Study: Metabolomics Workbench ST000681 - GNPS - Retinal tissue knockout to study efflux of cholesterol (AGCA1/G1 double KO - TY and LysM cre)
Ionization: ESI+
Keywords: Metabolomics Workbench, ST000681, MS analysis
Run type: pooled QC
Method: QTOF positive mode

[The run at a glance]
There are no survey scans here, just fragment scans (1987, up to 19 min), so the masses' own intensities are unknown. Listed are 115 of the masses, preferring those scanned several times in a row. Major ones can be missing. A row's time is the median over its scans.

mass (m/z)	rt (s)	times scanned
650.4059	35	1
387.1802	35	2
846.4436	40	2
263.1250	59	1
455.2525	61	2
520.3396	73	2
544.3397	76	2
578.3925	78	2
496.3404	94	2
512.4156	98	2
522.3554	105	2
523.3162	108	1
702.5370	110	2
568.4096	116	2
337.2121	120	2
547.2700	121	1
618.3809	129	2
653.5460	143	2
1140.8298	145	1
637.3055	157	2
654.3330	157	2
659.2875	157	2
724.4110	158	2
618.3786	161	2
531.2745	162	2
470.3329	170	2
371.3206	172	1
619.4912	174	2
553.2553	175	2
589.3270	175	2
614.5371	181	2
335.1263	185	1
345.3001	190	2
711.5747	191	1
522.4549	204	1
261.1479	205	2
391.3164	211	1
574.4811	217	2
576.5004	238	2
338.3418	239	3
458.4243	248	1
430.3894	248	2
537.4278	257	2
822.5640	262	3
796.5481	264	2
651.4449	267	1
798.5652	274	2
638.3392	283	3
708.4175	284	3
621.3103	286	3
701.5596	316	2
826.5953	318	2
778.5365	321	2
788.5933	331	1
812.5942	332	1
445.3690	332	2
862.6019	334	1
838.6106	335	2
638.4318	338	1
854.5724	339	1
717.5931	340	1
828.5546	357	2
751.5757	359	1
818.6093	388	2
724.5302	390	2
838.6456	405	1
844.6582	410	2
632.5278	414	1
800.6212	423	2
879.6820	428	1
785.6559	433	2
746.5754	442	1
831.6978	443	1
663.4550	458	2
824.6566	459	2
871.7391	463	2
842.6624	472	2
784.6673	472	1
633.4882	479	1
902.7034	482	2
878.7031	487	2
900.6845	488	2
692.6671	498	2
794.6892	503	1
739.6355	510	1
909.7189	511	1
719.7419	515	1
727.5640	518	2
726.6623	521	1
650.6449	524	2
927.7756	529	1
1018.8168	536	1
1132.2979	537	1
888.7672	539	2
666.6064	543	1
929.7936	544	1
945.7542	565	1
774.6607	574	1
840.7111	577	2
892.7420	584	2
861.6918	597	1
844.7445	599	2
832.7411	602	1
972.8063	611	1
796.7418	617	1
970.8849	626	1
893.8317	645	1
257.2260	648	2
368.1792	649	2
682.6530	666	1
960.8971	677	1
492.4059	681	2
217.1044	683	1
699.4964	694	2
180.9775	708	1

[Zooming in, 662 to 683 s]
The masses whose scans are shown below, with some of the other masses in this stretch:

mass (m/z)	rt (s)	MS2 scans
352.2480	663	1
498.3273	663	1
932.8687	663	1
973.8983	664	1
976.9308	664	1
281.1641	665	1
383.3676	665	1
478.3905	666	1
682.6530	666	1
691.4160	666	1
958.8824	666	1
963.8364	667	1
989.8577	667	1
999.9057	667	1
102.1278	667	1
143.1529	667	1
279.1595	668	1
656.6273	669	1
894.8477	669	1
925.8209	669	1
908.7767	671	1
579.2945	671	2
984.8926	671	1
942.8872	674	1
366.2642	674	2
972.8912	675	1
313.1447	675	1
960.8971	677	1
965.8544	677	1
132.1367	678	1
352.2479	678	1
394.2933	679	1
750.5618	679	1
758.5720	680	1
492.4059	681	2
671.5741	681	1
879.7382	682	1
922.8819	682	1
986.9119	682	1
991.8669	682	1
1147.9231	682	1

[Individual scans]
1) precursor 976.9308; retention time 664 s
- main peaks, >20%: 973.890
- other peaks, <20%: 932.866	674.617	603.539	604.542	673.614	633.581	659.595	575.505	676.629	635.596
The ion is C62H122NO6+. Much of the strong signal is not assigned to this ion.

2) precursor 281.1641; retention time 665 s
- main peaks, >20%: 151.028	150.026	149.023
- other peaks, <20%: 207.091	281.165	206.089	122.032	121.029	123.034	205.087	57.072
Tentative composition C16H23O4+. The selected precursor is its M+2 isotope peak.

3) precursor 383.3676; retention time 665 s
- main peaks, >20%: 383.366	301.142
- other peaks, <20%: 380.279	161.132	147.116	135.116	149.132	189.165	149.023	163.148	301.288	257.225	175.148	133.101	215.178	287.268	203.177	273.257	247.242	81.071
Tentative composition C28H47+. This scan alone may not settle the call. Much of the strong signal is not assigned to this ion.

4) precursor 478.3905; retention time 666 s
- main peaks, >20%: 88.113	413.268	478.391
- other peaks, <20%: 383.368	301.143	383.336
Tentative composition C29H52NO4+. This scan alone may not settle the call. Estimated probability 0.81.
Assigned peaks:
  88.113: C5H14N+
  383.368: C28H47+
  478.391: C29H52NO4+ precursor

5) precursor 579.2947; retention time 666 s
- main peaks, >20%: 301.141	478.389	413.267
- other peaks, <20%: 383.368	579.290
Tentative composition C32H44NaO8+. Estimated probability 0.79.

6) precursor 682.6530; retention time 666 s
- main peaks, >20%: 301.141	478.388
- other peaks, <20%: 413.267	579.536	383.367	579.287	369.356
Ion C46H84NO2+, likely [M+NH4]+ of C46H80O2; structure open. Much of the strong signal is not assigned to this ion.

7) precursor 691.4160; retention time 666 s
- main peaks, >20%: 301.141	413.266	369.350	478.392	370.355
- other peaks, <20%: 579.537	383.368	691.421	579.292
Tentative composition C40H60NaO8+. Estimated probability 0.68.
Assigned peaks:
  383.368: C28H47+
  579.292: C32H44NaO8+
  691.421: C40H60NaO8+ precursor

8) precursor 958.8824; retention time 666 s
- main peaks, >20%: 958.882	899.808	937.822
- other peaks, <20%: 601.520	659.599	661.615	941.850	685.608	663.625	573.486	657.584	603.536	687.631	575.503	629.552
Lipid: TG 58:3 (C61H112O6, [M+NH4]+). Only the total of carbons and double bonds is known.
Assigned peaks:
  573.486: C37H65O4+
  601.520: C39H69O4+
  657.584: C43H77O4+
  659.599: C43H79O4+
  661.615: C43H81O4+
  663.625: C43H83O4+
  685.608: C45H81O4+
  899.808: C58H107O6+
  941.850: C61H113O6+
  958.882: C61H116NO6+ precursor

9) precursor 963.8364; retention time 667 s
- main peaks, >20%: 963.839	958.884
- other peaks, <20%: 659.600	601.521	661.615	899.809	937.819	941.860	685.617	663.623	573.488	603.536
Appears at about the same time as scan 8, and together they fit one molecule, C61H112O6, as [M+NH4]+ there and [M+Na]+ here. That would make the ion C61H112NaO6+.

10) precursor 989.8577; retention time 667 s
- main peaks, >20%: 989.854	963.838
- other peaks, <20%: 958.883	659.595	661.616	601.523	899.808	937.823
Tentative composition C63H114NaO6+. Another ion of the same compound would help confirm this.

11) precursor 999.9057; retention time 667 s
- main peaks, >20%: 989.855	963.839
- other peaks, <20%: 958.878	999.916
Tentative composition C63H119N2O6+. Another ion of the same compound would help confirm this. Much of the strong signal is not assigned to this ion.

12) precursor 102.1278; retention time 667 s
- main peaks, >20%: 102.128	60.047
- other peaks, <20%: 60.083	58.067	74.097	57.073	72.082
Tentative composition C6H16N+. May be an in-source fragment.

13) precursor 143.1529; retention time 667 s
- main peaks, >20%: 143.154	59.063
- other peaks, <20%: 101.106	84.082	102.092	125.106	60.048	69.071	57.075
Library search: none. No confident formula. Precursor loses C3H6 to 101.106. By mass alone: 101.106 C5H13N2+.

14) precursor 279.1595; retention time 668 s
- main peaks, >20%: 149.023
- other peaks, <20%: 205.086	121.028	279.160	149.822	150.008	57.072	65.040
[M+H]+ of C16H22O4; probably Dibutyl phthalate, CCCCOC(=O)c1ccccc1C(=O)OCCCC or a near isomer. Estimated probability 0.75. Class: Benzene and substituted derivatives.
Assigned peaks:
  121.028: C7H5O2+
  149.023: C8H5O3+
  205.086: C12H13O3+
  279.160: C16H23O4+ precursor

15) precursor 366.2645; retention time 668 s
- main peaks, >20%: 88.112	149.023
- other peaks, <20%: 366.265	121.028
Tentative composition C21H36NO4+. Estimated probability 0.76. Class: Benzene and substituted derivatives.
Possible structures for C21H32O4 [M+NH4]+ (probability):
  2-tridecoxycarbonylbenzoic acid, CCCCCCCCCCCCCOC(=O)c1ccccc1C(=O)O: 0.24
  other: 0.76
Assigned peaks:
  88.112: C5H14N+
  121.028: C7H5O2+
  149.023: C8H5O3+
  366.265: C21H36NO4+ precursor

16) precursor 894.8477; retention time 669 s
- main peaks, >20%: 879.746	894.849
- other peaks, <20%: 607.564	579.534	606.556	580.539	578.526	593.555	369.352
The ion is C56H112NO6+. Much of the strong signal is not assigned to this ion.

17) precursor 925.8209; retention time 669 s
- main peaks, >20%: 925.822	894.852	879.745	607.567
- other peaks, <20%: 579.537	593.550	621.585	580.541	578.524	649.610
Tentative composition C58H110NaO6+.

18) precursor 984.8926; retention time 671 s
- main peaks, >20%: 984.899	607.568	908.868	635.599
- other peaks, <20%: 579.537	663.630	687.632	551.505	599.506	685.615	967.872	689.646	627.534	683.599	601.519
The ion is C63H118NO6+. Estimated probability 0.96.
Assigned peaks:
  551.505: C35H67O4+
  599.506: C39H67O4+
  635.599: C41H79O4+
  663.630: C43H83O4+
  685.615: C45H81O4+
  687.632: C45H83O4+
  689.646: C45H85O4+
  908.868: C57H114NO6+
  967.872: C63H115O6+
  984.899: C63H118NO6+ precursor

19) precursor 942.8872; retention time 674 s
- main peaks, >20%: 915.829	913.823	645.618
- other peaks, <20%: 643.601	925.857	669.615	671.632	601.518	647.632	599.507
Tentative composition C61H116NO5+.

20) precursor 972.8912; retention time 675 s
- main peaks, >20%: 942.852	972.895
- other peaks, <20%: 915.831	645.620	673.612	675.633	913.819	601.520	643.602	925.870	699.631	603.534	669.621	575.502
Tentative composition C62H118NO6+. This scan alone may not settle the call. Estimated probability 0.78.
Assigned peaks:
  601.520: C39H69O4+
  643.602: C43H79O3+
  645.620: C43H81O3+
  673.612: C44H81O4+
  675.633: C44H83O4+
  913.819: C59H109O6+
  915.831: C59H111O6+
  942.852: C60H112NO6+
  972.895: C62H118NO6+ precursor

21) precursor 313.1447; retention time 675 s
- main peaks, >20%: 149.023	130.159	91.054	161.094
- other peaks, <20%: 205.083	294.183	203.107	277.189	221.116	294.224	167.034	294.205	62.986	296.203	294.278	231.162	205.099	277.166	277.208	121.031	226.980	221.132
Tentatively Benzyl butyl phthalate, CCCCOC(=O)c1ccccc1C(=O)OCc1ccccc1 or a related isomer (C19H20O4, [M+H]+). Estimated probability 0.56.
Assigned peaks:
  91.054: C7H7+
  149.023: C8H5O3+
  167.034: C8H7O4+
  203.107: C13H15O2+
  221.116: C13H17O3+

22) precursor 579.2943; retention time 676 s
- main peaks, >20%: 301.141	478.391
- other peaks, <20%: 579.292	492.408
Tentative composition C32H44NaO8+. Estimated probability 0.82.

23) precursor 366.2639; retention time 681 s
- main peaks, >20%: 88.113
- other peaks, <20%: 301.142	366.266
Tentative composition C21H36NO4+. This scan alone may not settle the call. Estimated probability 0.86.
Possible structures for C21H32O4 [M+NH4]+ (probability):
  CC(=O)C1(O)CCC2C3CCC4CC(O)CCC4(C)C3C(=O)CC21C: 0.21
  other: 0.79
Assigned peaks:
  88.113: C5H14N+
  366.266: C21H36NO4+ precursor

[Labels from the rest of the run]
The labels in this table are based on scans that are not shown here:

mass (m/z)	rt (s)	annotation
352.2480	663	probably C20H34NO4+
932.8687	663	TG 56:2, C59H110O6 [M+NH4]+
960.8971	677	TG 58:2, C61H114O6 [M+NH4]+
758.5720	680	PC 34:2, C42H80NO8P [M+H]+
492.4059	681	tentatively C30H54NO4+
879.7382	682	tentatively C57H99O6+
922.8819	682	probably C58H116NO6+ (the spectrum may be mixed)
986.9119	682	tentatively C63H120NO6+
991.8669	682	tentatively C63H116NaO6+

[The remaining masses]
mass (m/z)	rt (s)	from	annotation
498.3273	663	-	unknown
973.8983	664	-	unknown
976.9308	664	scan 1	probably C62H122NO6+ (the spectrum may be mixed)
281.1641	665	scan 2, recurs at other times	perhaps an isotope peak of C16H23O4+ (perhaps background, or a peak's tail)
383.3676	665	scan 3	tentatively C28H47+ (the spectrum may be mixed)
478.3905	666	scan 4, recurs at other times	tentatively C29H52NO4+ (perhaps background, or a peak's tail)
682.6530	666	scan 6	probably C46H80O2 [M+NH4]+ (the spectrum may be mixed)
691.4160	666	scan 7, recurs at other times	tentatively C40H60NaO8+ (perhaps background, or a peak's tail)
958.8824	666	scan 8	TG 58:3, C61H112O6 [M+NH4]+
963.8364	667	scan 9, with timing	probably [M+Na]+ of the molecule that gives 958.8824 (TG 58:3)
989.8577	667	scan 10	tentatively C63H114NaO6+
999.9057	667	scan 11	tentatively C63H119N2O6+ (the spectrum may be mixed)
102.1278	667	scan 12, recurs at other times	tentatively C6H16N+ (perhaps background, or a peak's tail)
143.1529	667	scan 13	unknown
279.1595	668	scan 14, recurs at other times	likely Dibutyl phthalate or an isomer, C16H22O4 [M+H]+, usually a lab contaminant (perhaps background, or a peak's tail)
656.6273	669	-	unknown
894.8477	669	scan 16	probably C56H112NO6+ (the spectrum may be mixed)
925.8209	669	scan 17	tentatively C58H110NaO6+
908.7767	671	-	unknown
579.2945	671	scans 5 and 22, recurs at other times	tentatively C32H44NaO8+ (perhaps background, or a peak's tail)
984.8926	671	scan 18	C63H118NO6+
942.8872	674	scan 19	tentatively C61H116NO5+
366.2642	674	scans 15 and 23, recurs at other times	tentatively C21H36NO4+ (perhaps background, or a peak's tail)
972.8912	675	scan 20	tentatively C62H118NO6+
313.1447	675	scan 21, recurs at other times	tentatively Benzyl butyl phthalate or an isomer, C19H20O4 [M+H]+, usually a lab contaminant (perhaps background, or a peak's tail)
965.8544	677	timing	probably [M+Na]+ of the molecule that gives 960.8971 (TG 58:2)
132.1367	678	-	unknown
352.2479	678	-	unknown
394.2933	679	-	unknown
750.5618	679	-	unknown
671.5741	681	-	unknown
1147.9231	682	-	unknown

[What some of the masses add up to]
- At 666 s, 2 masses probably come from one molecule, TG 58:3 (C61H112O6): 958.8824 [M+NH4]+ and 963.8364 [M+Na]+.
- At 677 s, 2 masses probably come from one molecule, TG 58:2 (C61H114O6): 960.8971 [M+NH4]+ and 965.8544 [M+Na]+.